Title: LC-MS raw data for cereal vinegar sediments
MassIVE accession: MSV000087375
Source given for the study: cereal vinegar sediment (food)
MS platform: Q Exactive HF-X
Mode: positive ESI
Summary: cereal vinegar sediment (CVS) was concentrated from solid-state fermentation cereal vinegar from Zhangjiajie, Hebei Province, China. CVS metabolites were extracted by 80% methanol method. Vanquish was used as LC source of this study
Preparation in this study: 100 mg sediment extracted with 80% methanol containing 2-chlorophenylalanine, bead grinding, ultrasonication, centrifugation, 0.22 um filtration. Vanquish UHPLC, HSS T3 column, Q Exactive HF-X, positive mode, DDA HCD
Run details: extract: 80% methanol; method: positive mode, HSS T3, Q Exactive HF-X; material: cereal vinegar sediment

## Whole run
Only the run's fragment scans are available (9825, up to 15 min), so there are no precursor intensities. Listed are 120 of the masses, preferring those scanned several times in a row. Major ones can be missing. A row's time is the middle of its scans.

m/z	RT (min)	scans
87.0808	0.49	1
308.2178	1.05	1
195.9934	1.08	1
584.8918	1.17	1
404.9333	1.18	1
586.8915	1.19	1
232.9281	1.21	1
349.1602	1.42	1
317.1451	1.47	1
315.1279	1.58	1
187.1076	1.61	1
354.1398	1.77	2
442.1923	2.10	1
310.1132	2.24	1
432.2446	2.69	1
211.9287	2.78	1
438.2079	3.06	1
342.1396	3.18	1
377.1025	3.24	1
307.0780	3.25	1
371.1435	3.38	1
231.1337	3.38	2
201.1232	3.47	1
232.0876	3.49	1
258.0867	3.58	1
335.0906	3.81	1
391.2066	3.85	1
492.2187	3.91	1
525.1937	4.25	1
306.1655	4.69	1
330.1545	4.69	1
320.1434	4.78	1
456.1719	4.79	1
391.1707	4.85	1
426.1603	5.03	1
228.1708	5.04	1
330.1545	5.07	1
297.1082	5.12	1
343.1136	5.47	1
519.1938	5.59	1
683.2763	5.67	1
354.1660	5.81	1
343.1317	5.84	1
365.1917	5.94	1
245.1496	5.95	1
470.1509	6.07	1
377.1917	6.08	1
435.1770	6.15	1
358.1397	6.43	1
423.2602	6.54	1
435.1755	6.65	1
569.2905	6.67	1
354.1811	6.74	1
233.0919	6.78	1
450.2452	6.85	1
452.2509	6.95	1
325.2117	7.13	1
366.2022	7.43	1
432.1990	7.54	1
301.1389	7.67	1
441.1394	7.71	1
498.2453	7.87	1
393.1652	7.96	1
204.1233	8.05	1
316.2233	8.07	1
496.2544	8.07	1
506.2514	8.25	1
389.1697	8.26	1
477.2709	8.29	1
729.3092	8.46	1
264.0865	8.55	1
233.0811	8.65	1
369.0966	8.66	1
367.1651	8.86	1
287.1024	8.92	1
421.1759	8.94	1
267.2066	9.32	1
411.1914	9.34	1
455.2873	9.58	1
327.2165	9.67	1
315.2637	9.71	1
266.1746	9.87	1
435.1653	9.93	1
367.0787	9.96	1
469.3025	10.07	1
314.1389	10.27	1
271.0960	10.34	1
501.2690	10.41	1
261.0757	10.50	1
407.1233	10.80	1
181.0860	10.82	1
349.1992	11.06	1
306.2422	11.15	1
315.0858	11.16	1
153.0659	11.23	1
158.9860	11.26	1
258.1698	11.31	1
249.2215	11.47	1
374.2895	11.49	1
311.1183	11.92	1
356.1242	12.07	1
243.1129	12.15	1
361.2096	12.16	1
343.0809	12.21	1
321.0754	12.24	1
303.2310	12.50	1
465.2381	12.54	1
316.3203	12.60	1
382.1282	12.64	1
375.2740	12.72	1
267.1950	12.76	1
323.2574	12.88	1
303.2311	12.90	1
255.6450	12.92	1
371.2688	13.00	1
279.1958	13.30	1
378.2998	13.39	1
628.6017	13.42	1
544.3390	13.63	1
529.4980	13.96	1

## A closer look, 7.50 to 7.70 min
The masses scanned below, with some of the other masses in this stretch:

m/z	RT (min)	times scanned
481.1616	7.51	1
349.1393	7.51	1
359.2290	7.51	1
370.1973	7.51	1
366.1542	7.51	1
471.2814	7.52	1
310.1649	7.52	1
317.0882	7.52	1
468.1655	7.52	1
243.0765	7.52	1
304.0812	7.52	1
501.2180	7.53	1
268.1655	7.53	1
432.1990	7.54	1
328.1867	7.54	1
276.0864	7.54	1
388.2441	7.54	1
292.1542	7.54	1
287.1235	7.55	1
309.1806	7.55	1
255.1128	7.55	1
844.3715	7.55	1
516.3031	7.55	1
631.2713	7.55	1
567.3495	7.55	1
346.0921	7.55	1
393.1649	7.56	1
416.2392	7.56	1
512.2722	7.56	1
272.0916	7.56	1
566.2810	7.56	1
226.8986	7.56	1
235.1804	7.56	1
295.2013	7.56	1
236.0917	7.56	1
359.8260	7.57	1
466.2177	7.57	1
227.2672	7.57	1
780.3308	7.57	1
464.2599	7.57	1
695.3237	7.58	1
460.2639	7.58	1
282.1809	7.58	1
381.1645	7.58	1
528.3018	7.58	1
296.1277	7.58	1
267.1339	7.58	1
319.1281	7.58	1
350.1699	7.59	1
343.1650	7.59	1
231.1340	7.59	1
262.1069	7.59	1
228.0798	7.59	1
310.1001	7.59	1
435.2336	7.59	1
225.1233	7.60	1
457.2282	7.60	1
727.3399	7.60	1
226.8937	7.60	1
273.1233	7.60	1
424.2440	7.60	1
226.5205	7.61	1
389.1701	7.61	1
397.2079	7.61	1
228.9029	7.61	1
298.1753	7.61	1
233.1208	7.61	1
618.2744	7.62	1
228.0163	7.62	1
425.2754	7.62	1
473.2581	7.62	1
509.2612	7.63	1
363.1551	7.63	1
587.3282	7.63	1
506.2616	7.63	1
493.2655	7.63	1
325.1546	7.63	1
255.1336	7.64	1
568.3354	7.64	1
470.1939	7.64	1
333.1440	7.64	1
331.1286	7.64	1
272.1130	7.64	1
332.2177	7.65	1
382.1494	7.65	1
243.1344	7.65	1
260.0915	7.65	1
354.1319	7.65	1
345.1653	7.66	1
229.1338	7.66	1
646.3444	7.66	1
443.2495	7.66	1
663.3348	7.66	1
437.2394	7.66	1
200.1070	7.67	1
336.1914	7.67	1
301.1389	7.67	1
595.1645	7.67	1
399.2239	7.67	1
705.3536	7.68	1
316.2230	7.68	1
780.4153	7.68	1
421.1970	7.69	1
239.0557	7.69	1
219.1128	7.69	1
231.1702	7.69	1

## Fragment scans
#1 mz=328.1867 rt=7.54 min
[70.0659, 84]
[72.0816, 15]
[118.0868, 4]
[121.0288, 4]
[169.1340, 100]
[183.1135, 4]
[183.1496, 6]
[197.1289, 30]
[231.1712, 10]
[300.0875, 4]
Ion C15H26N3O5+, likely [M+H]+ of C15H25N3O5; structure open.
Fragment ions: 70.0659: C4H8N+; 72.0816: C4H10N+; 118.0868: C5H12NO2+; 121.0288: C7H5O2+; 169.1340: C9H17N2O+; 183.1496: C10H19N2O+; 197.1289: C10H17N2O2+; 231.1712: C11H23N2O3+ (loss of C4H3NO2)

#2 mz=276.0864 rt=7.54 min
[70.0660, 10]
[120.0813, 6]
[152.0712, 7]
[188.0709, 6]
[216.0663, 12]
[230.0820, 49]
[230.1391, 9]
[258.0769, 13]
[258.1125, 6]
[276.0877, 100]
Ion formula C14H14NO5+; adduct and structure open.
Fragment ions: 70.0660: C4H8N+; 120.0813: C8H10N+; 152.0712: C8H10NO2+; 188.0709: C11H10NO2+ (loss of C3H4O3); 216.0663: C12H10NO3+ (loss of C2H4O2); 230.0820: C13H12NO3+ (loss of CH2O2); 258.0769: C14H12NO4+ (loss of H2O); 276.0877: C14H14NO5+ (precursor)

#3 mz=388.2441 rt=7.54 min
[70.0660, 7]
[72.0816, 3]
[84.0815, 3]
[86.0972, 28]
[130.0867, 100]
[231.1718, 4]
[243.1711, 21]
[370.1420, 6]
Ion C18H34N3O6+, likely [M+H]+ of C18H33N3O6; structure open.
Fragment ions: 70.0660: C4H8N+; 86.0972: C5H12N+; 130.0867: C6H12NO2+; 243.1711: C12H23N2O3+

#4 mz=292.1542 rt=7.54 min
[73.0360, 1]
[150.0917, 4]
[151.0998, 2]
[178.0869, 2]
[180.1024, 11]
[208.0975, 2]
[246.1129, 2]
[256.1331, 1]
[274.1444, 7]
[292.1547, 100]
Ion formula C16H22NO4+; adduct and structure open.
Fragment ions: 150.0917: C9H12NO+; 151.0998: C9H13NO+•; 178.0869: C10H12NO2+; 180.1024: C10H14NO2+; 208.0975: C11H14NO3+ (loss of C5H8O); 246.1129: C14H16NO3+ (loss of C2H6O); 274.1444: C16H20NO3+ (loss of H2O); 292.1547: C16H22NO4+ (precursor)

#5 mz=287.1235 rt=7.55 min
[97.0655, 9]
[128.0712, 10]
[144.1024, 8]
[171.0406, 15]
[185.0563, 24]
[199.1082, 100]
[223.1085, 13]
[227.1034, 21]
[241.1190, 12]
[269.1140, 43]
Ion C12H19N2O6+, likely [M+H]+ of C12H18N2O6; structure open.
Fragment ions: 97.0655: C6H9O+; 128.0712: C6H10NO2+; 144.1024: C7H14NO2+; 171.0406: C6H7N2O4+; 185.0563: C7H9N2O4+; 199.1082: C9H15N2O3+ (loss of C3H4O3); 223.1085: C11H15N2O3+ (loss of CH2O2 + H2O); 227.1034: C10H15N2O4+ (loss of C2H4O2); 241.1190: C11H17N2O4+ (loss of CH2O2); 269.1140: C12H17N2O5+ (loss of H2O)

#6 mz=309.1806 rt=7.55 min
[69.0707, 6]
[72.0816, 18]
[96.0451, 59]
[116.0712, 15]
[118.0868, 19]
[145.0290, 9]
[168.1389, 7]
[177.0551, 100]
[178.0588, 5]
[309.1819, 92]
Ion formula C16H25N2O4+; adduct and structure open.
Fragment ions: 69.0707: C5H9+; 72.0816: C4H10N+; 96.0451: C5H6NO+; 116.0712: C5H10NO2+; 118.0868: C5H12NO2+; 145.0290: C9H5O2+; 168.1389: C10H18NO+; 177.0551: C10H9O3+; 309.1819: C16H25N2O4+ (precursor)

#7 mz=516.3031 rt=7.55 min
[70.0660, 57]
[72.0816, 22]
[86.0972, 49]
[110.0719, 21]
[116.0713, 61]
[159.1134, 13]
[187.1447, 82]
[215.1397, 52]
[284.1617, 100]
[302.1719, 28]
Ion C23H42N5O8+, likely [M+H]+ of C23H41N5O8; structure open.
Fragment ions: 70.0660: C4H8N+; 72.0816: C4H10N+; 86.0972: C5H12N+; 110.0719: C5H8N3+; 116.0713: C5H10NO2+; 159.1134: C7H15N2O2+; 187.1447: C9H19N2O2+; 215.1397: C10H19N2O3+; 284.1617: C13H22N3O4+; 302.1719: C13H24N3O5+

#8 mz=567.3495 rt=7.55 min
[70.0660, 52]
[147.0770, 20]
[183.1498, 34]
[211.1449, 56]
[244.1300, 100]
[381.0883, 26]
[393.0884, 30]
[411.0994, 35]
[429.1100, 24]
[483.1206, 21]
Ion C27H47N6O7+, likely [M+H]+ of C27H46N6O7; structure open.
Fragment ions: 70.0660: C4H8N+; 147.0770: C5H11N2O3+; 183.1498: C10H19N2O+; 211.1449: C11H19N2O2+; 244.1300: C10H18N3O4+

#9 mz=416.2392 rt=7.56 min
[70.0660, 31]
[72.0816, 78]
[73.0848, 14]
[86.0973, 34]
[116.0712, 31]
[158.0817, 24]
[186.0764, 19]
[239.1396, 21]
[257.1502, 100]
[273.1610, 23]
Ion C19H34N3O7+, likely [M+H]+ of C19H33N3O7; structure open.
Fragment ions: 70.0660: C4H8N+; 72.0816: C4H10N+; 86.0973: C5H12N+; 116.0712: C5H10NO2+; 158.0817: C7H12NO3+; 186.0764: C8H12NO4+; 239.1396: C12H19N2O3+; 257.1502: C12H21N2O4+; 273.1610: C16H21N2O2+

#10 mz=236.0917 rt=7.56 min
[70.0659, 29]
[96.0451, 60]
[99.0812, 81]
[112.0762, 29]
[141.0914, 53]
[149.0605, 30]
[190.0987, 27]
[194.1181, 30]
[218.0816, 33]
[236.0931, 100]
Ion C12H14NO4+, likely [M+H]+ of C12H13NO4; structure open.
Fragment ions: 70.0659: C4H8N+; 96.0451: C5H6NO+; 99.0812: C6H11O+; 112.0762: C6H10NO+; 149.0605: C9H9O2+ (loss of C3H5NO2); 218.0816: C12H12NO3+ (loss of H2O); 236.0931: C12H14NO4+ (precursor)

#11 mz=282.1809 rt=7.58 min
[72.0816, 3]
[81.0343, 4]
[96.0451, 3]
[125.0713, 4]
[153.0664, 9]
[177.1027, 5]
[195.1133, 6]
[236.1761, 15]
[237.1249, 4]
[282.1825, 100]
Ion C14H24N3O3+, likely [M+H]+ of C14H23N3O3; structure open.
Fragment ions: 72.0816: C4H10N+; 81.0343: C5H5O+; 96.0451: C5H6NO+; 125.0713: C6H9N2O+; 153.0664: C7H9N2O2+; 177.1027: C10H13N2O+; 195.1133: C10H15N2O2+ (loss of C4H9NO); 236.1761: C13H22N3O+ (loss of CH2O2); 237.1249: C12H17N2O3+ (loss of C2H7N); 282.1825: C14H24N3O3+ (precursor)

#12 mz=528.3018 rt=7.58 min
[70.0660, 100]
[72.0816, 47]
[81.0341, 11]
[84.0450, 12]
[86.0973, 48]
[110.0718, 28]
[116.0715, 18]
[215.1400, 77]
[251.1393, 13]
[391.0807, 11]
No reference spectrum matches. No formula scored well. By mass alone: 116.0715 C5H10NO2+, 110.0718 C5H8N3+, 86.0973 C5H12N+, 84.0450 C4H6NO+, 81.0341 C5H5O+, 72.0816 C4H10N+, 70.0660 C4H8N+.

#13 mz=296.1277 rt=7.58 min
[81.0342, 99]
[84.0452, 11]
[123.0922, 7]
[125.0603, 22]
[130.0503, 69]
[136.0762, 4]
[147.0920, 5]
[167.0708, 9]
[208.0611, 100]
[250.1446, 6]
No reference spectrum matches. No formula scored well. By mass alone: 147.0920 C9H11N2+, 130.0503 C5H8NO3+, 125.0603 C7H9O2+, 123.0922 C7H11N2+, 84.0452 C4H6NO+, 81.0342 C5H5O+.

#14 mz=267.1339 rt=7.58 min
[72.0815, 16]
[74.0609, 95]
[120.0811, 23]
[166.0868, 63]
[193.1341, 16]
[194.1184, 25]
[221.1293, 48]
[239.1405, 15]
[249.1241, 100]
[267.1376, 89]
Ion formula C13H19N2O4+; adduct and structure open.
Fragment ions: 72.0815: C4H10N+; 74.0609: C3H8NO+; 120.0811: C8H10N+; 166.0868: C9H12NO2+; 193.1341: C11H17N2O+ (loss of C2H2O3); 194.1184: C11H16NO2+ (loss of C2H3NO2); 221.1293: C12H17N2O2+ (loss of CH2O2); 239.1405: C12H19N2O3+ (loss of CO); 249.1241: C13H17N2O3+ (loss of H2O); 267.1376: C13H19N2O4+ (precursor)

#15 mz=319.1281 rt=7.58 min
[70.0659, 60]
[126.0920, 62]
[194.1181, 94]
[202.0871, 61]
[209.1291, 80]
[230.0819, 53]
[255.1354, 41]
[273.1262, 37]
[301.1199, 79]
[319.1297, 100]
Best formula C16H18N2O5 as [M+H]+; not identified further.
Fragment ions: 70.0659: C4H8N+; 126.0920: C7H12NO+; 194.1181: C11H16NO2+; 202.0871: C12H12NO2+; 230.0819: C13H12NO3+ (loss of C3H7NO2); 301.1199: C16H17N2O4+ (loss of H2O); 319.1297: C16H19N2O5+ (precursor)

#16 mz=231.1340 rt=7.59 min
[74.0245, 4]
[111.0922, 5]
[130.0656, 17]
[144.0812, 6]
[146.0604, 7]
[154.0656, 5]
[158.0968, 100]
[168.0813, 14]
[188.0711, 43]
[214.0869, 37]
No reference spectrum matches. No formula scored well. By mass alone: 111.0922 C6H11N2+.

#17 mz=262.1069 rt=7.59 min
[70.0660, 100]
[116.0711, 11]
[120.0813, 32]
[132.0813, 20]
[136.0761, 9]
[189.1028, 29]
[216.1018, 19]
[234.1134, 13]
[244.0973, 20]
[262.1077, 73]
Ion formula C14H16NO4+; adduct and structure open. Likely class: Carboxylic acids and derivatives.
Fragment ions: 70.0660: C4H8N+; 116.0711: C5H10NO2+; 120.0813: C8H10N+; 132.0813: C9H10N+; 136.0761: C8H10NO+; 234.1134: C13H16NO3+ (loss of CO); 244.0973: C14H14NO3+ (loss of H2O); 262.1077: C14H16NO4+ (precursor)

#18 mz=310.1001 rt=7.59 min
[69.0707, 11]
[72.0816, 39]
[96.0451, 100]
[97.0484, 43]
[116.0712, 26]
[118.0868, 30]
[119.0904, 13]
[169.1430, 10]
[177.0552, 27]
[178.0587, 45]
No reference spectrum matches. No formula scored well. Losses from the precursor: C5H8O4 to 178.0587. By mass alone: 118.0868 C5H12NO2+, 116.0712 C5H10NO2+, 96.0451 C5H6NO+, 72.0816 C4H10N+, 69.0707 C5H9+.

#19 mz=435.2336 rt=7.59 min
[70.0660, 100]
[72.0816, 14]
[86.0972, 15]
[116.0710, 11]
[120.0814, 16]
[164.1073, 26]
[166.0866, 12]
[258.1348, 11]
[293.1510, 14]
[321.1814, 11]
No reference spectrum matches. Formula candidates: C19H35N2O9+ 0.40. By mass alone: 120.0814 C8H10N+, 116.0710 C5H10NO2+, 86.0972 C5H12N+, 72.0816 C4H10N+, 70.0660 C4H8N+.

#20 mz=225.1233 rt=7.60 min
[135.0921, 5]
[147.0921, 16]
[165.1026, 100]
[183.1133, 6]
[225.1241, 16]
Ion C11H17N2O3+, likely [M+H]+ of C11H16N2O3; structure open.
Fragment ions: 135.0921: C8H11N2+ (loss of C3H6O3); 147.0921: C9H11N2+ (loss of C2H6O3); 165.1026: C9H13N2O+ (loss of C2H4O2); 183.1133: C9H15N2O2+ (loss of C2H2O); 225.1241: C11H17N2O3+ (precursor)

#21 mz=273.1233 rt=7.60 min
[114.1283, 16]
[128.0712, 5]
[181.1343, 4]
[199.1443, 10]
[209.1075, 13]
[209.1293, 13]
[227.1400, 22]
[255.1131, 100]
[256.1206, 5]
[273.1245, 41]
Ion formula C15H17N2O3+; adduct and structure open.
Fragment ions: 128.0712: C6H10NO2+; 209.1075: C14H13N2+ (loss of CH2O2 + H2O); 255.1131: C15H15N2O2+ (loss of H2O); 273.1245: C15H17N2O3+ (precursor)

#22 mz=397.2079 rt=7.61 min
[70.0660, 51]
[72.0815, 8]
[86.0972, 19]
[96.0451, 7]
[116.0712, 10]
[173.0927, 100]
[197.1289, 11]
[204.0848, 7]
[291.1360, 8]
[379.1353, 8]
Ion C18H29N4O6+, likely [M+H]+ of C18H28N4O6; structure open.
Fragment ions: 70.0660: C4H8N+; 72.0815: C4H10N+; 86.0972: C5H12N+; 96.0451: C5H6NO+; 116.0712: C5H10NO2+; 173.0927: C7H13N2O3+; 197.1289: C10H17N2O2+; 291.1360: C15H19N2O4+

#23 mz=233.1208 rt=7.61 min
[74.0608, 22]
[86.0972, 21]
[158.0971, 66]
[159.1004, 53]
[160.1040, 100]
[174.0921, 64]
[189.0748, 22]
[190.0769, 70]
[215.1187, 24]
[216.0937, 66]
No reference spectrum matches. No formula scored well.

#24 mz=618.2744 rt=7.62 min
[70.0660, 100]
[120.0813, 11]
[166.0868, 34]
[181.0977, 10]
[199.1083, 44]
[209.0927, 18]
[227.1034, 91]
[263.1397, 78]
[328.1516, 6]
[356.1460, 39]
Ion C29H40N5O10+, likely [M+H]+ of C29H39N5O10; structure open.
Fragment ions: 70.0660: C4H8N+; 120.0813: C8H10N+; 166.0868: C9H12NO2+; 181.0977: C9H13N2O2+; 199.1083: C9H15N2O3+; 209.0927: C10H13N2O3+; 227.1034: C10H15N2O4+; 263.1397: C14H19N2O3+; 328.1516: C14H22N3O6+; 356.1460: C15H22N3O7+

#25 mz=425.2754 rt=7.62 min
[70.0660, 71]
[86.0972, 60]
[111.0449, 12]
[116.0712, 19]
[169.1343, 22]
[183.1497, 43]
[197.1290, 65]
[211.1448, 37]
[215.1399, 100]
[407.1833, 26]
Ion C21H37N4O5+, likely [M+H]+ of C21H36N4O5; structure open.
Fragment ions: 70.0660: C4H8N+; 86.0972: C5H12N+; 111.0449: C6H7O2+; 116.0712: C5H10NO2+; 169.1343: C9H17N2O+; 183.1497: C10H19N2O+; 197.1290: C10H17N2O2+; 211.1448: C11H19N2O2+; 215.1399: C10H19N2O3+

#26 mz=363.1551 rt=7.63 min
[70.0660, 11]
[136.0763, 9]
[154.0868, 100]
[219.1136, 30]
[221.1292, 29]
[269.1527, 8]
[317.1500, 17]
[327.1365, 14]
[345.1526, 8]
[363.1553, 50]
Tentative composition C18H23N2O6+.
Fragment ions: 70.0660: C4H8N+; 136.0763: C8H10NO+; 154.0868: C8H12NO2+; 219.1136: C12H15N2O2+; 221.1292: C12H17N2O2+; 317.1500: C17H21N2O4+ (loss of CH2O2); 327.1365: C18H19N2O4+ (loss of 2 H2O); 363.1553: C18H23N2O6+ (precursor)

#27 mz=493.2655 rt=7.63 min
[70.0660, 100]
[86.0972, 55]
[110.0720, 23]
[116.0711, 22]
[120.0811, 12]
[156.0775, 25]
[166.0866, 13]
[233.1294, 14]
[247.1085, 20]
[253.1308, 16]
Ion C24H37N4O7+, likely [M+H]+ of C24H36N4O7; structure open.
Fragment ions: 70.0660: C4H8N+; 86.0972: C5H12N+; 110.0720: C5H8N3+; 116.0711: C5H10NO2+; 120.0811: C8H10N+; 156.0775: C6H10N3O2+; 166.0866: C9H12NO2+; 233.1294: C13H17N2O2+; 247.1085: C13H15N2O3+; 253.1308: C11H17N4O3+

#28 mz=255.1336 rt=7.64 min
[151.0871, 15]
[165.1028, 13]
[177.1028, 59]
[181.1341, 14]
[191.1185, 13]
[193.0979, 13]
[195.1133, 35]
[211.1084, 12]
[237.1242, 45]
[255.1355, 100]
Ion formula C12H19N2O4+; adduct and structure open.
Fragment ions: 151.0871: C8H11N2O+; 165.1028: C9H13N2O+ (loss of C3H6O3); 177.1028: C10H13N2O+ (loss of C2H6O3); 181.1341: C10H17N2O+ (loss of C2H2O3); 191.1185: C11H15N2O+ (loss of CH2O2 + H2O); 193.0979: C10H13N2O2+ (loss of C2H6O2); 195.1133: C10H15N2O2+ (loss of C2H4O2); 211.1084: C10H15N2O3+ (loss of C2H4O); 237.1242: C12H17N2O3+ (loss of H2O); 255.1355: C12H19N2O4+ (precursor)

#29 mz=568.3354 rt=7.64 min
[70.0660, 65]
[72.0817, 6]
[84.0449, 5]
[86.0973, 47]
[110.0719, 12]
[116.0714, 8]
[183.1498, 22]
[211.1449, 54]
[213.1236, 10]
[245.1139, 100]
Ion C27H46N5O8+, likely [M+H]+ of C27H45N5O8; structure open.
Fragment ions: 70.0660: C4H8N+; 72.0817: C4H10N+; 84.0449: C4H6NO+; 86.0973: C5H12N+; 110.0719: C5H8N3+; 116.0714: C5H10NO2+; 183.1498: C10H19N2O+; 211.1449: C11H19N2O2+; 213.1236: C10H17N2O3+; 245.1139: C10H17N2O5+

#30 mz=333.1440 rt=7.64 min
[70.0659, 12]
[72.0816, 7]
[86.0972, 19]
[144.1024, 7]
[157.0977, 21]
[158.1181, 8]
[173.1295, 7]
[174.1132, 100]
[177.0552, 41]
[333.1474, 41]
Tentative composition C17H21N2O5+.
Fragment ions: 70.0659: C4H8N+; 72.0816: C4H10N+; 86.0972: C5H12N+; 144.1024: C7H14NO2+; 157.0977: C7H13N2O2+; 158.1181: C8H16NO2+; 174.1132: C8H16NO3+; 177.0552: C10H9O3+; 333.1474: C17H21N2O5+ (precursor)

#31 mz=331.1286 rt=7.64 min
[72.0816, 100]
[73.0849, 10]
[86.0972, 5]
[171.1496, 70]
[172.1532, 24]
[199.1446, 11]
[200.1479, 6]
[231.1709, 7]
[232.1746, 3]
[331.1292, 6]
Tentative composition C17H19N2O5+. Another ion of the same compound would help confirm this.

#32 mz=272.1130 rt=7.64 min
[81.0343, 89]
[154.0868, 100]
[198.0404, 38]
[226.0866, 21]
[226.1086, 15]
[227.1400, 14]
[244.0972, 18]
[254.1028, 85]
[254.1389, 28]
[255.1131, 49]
Ion C12H18NO6+, likely [M+H]+ of C12H17NO6; structure open.
Fragment ions: 81.0343: C5H5O+; 154.0868: C8H12NO2+; 198.0404: C8H8NO5+ (loss of C4H10O); 226.1086: C11H16NO4+ (loss of CH2O2); 254.1028: C12H16NO5+ (loss of H2O)

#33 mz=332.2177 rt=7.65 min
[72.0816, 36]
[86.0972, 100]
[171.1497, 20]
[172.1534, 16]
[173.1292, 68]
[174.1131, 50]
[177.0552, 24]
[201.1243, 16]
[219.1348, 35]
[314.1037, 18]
Ion C15H30N3O5+, likely [M+H]+ of C15H29N3O5; structure open.
Chance of each structure for C15H29N3O5 [M+H]+: Ser-Ile-Ile, CCC(C)C(NC(=O)C(NC(=O)C(N)CO)C(C)CC)C(=O)O, p=0.04; Ser-Leu-Leu, CC(C)CC(NC(=O)C(CC(C)C)NC(=O)C(N)CO)C(=O)O, p=0.04; Thr-Val-Ile, CCC(C)C(NC(=O)C(NC(=O)C(N)C(C)O)C(C)C)C(=O)O, p=0.04; Ile-Ser-Ile, CCC(C)C(N)C(=O)NC(CO)C(=O)NC(C(=O)O)C(C)CC, p=0.04; Ser-Leu-Ile, CCC(C)C(NC(=O)C(CC(C)C)NC(=O)C(N)CO)C(=O)O, p=0.03; none of these, p=0.81
Fragment ions: 72.0816: C4H10N+; 86.0972: C5H12N+; 171.1497: C9H19N2O+; 173.1292: C8H17N2O2+; 174.1131: C8H16NO3+; 177.0552: C10H9O3+; 201.1243: C9H17N2O3+; 219.1348: C9H19N2O4+

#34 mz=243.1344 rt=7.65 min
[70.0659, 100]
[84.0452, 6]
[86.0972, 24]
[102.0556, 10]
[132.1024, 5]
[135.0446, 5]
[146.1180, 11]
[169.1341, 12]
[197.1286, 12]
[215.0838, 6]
Ion formula C11H19N2O4+; adduct and structure open.
Fragment ions: 70.0659: C4H8N+; 84.0452: C4H6NO+; 86.0972: C5H12N+; 102.0556: C4H8NO2+; 132.1024: C6H14NO2+; 135.0446: C8H7O2+; 146.1180: C7H16NO2+ (loss of C4H3NO2); 169.1341: C9H17N2O+ (loss of C2H2O3); 197.1286: C10H17N2O2+ (loss of CH2O2)

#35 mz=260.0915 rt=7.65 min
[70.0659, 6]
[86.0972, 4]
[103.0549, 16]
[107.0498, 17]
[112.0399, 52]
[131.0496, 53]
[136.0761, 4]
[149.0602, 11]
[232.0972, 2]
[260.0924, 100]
Ion formula C14H14NO4+; adduct and structure open.
Fragment ions: 70.0659: C4H8N+; 103.0549: C8H7+; 107.0498: C7H7O+; 112.0399: C5H6NO2+; 131.0496: C9H7O+; 136.0761: C8H10NO+; 149.0602: C9H9O2+; 260.0924: C14H14NO4+ (precursor)

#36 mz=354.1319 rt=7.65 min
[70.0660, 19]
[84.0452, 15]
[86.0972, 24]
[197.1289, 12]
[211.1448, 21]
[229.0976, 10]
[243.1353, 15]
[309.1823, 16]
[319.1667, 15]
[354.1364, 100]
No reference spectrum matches. No formula scored well. By mass alone: 86.0972 C5H12N+, 84.0452 C4H6NO+, 70.0660 C4H8N+.

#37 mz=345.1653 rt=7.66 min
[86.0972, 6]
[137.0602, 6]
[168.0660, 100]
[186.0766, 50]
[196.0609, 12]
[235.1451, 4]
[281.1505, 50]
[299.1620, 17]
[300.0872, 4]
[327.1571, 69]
Ion C15H25N2O7+, likely [M+H]+ of C15H24N2O7; structure open. Likely class: Carboxylic acids and derivatives.
Fragment ions: 86.0972: C5H12N+; 137.0602: C8H9O2+; 168.0660: C8H10NO3+; 186.0766: C8H12NO4+; 196.0609: C9H10NO4+; 281.1505: C14H21N2O4+ (loss of CH2O2 + H2O); 299.1620: C14H23N2O5+ (loss of CH2O2); 327.1571: C15H23N2O6+ (loss of H2O)

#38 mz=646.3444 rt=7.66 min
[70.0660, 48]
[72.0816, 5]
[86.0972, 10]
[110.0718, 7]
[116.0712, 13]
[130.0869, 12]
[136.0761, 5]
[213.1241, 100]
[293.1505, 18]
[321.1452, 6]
Ion formula C32H48N5O9+; adduct and structure open.
Fragment ions: 70.0660: C4H8N+; 72.0816: C4H10N+; 86.0972: C5H12N+; 110.0718: C5H8N3+; 116.0712: C5H10NO2+; 130.0869: C6H12NO2+; 136.0761: C8H10NO+; 213.1241: C10H17N2O3+; 293.1505: C15H21N2O4+; 321.1452: C16H21N2O5+

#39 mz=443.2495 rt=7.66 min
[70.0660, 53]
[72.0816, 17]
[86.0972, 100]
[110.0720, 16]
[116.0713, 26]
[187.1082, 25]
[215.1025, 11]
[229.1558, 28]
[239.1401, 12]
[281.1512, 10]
Ion C20H35N4O7+, likely [M+H]+ of C20H34N4O7; structure open.
Fragment ions: 70.0660: C4H8N+; 72.0816: C4H10N+; 86.0972: C5H12N+; 110.0720: C5H8N3+; 116.0713: C5H10NO2+; 187.1082: C8H15N2O3+; 229.1558: C11H21N2O3+; 239.1401: C12H19N2O3+; 281.1512: C14H21N2O4+

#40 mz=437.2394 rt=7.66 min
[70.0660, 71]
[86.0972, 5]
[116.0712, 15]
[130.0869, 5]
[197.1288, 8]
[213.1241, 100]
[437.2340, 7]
Ion C21H33N4O6+, likely [M+H]+ of C21H32N4O6; structure open.
Chance of each structure for C21H32N4O6 [M+H]+: CCC(C)C(NC(=O)C1CCC(=O)N1)C(=O)N1CCCC1C(=O)N1CCCC1C(=O)O (in silico), p=0.07; CC(C)CC(NC(=O)C1CCC(=O)N1)C(=O)N1CCCC1C(=O)N1CCCC1C(=O)O (in silico), p=0.04; none of these, p=0.89
Fragment ions: 70.0660: C4H8N+; 86.0972: C5H12N+; 116.0712: C5H10NO2+; 130.0869: C6H12NO2+; 197.1288: C10H17N2O2+; 213.1241: C10H17N2O3+

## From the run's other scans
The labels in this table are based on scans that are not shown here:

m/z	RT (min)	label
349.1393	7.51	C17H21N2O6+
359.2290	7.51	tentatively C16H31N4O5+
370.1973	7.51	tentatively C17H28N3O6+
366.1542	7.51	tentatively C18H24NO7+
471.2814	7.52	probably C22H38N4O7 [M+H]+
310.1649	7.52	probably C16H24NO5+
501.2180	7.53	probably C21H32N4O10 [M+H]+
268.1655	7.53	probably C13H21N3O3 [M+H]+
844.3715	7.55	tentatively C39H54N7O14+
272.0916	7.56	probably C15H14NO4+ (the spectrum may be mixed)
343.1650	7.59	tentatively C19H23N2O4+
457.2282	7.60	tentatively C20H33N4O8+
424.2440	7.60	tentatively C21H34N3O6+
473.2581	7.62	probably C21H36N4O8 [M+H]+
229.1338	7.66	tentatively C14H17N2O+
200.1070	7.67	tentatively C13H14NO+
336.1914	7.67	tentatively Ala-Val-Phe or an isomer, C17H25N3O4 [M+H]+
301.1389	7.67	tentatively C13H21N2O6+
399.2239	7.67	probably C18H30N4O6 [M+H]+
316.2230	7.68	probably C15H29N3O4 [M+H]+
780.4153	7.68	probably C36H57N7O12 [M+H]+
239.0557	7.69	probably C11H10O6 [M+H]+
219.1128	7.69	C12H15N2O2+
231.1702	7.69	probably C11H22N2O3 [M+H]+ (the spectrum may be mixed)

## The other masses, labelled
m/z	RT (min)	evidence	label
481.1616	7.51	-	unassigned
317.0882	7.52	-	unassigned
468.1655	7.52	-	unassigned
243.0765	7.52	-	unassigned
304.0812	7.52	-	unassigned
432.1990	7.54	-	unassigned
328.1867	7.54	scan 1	probably C15H25N3O5 [M+H]+
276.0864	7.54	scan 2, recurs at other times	C14H14NO5+ (perhaps background, or a peak's tail)
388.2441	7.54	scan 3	probably C18H33N3O6 [M+H]+
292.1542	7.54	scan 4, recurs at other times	C16H22NO4+ (perhaps background, or a peak's tail)
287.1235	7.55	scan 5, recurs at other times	probably C12H18N2O6 [M+H]+ (perhaps background, or a peak's tail)
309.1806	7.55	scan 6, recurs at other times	C16H25N2O4+ (perhaps background, or a peak's tail)
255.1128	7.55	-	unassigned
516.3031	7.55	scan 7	probably C23H41N5O8 [M+H]+
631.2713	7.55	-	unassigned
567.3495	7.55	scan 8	probably C27H46N6O7 [M+H]+
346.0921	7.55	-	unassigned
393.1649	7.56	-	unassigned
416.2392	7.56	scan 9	probably C19H33N3O7 [M+H]+
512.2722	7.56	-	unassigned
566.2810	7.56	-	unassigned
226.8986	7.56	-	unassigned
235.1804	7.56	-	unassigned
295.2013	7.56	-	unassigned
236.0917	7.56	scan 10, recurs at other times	probably C12H13NO4 [M+H]+ (perhaps background, or a peak's tail)
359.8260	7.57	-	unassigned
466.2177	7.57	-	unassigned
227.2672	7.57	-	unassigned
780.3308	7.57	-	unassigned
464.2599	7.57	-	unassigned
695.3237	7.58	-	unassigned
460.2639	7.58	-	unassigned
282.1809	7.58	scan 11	probably C14H23N3O3 [M+H]+
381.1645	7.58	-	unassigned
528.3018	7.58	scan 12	unassigned
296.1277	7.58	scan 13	unassigned
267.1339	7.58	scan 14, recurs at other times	C13H19N2O4+ (perhaps background, or a peak's tail)
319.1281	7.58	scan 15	probably C16H18N2O5 [M+H]+
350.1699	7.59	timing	probably [M+Na]+ of the molecule that gives 328.1867 (C15H25N3O5)
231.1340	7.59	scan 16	unassigned
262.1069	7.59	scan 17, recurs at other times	C14H16NO4+ (perhaps background, or a peak's tail)
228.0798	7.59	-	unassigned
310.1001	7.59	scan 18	unassigned
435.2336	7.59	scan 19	unassigned
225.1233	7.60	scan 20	probably C11H16N2O3 [M+H]+
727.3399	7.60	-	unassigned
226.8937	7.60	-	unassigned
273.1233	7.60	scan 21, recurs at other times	C15H17N2O3+ (perhaps background, or a peak's tail)
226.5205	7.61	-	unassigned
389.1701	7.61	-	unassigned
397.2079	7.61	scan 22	probably C18H28N4O6 [M+H]+
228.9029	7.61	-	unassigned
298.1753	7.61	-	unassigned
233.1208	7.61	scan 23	unassigned
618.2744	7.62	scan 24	probably C29H39N5O10 [M+H]+
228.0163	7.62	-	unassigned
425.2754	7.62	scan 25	probably C21H36N4O5 [M+H]+
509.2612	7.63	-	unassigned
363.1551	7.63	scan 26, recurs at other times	tentatively C18H23N2O6+ (perhaps background, or a peak's tail)
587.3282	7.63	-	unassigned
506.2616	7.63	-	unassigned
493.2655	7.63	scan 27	probably C24H36N4O7 [M+H]+
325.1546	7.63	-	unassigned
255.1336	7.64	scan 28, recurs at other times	C12H19N2O4+ (perhaps background, or a peak's tail)
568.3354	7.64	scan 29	probably C27H45N5O8 [M+H]+
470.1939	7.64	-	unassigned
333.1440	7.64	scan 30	tentatively C17H21N2O5+
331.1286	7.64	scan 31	tentatively C17H19N2O5+
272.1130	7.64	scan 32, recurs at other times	probably C12H17NO6 [M+H]+ (perhaps background, or a peak's tail)
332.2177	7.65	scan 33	probably C15H29N3O5 [M+H]+
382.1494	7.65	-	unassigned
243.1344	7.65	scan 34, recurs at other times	C11H19N2O4+ (perhaps background, or a peak's tail)
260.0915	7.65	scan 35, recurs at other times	C14H14NO4+ (perhaps background, or a peak's tail)
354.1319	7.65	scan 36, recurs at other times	unassigned (perhaps background, or a peak's tail)
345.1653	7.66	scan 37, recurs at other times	probably C15H24N2O7 [M+H]+ (perhaps background, or a peak's tail)
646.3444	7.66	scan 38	C32H48N5O9+
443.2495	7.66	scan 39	probably C20H34N4O7 [M+H]+
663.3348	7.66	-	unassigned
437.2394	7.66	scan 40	probably C21H32N4O6 [M+H]+
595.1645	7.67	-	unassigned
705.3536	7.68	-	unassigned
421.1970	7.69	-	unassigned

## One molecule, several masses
- At 7.54 min, 2 masses probably come from one molecule, C15H25N3O5: 328.1867 [M+H]+ and 350.1699 [M+Na]+.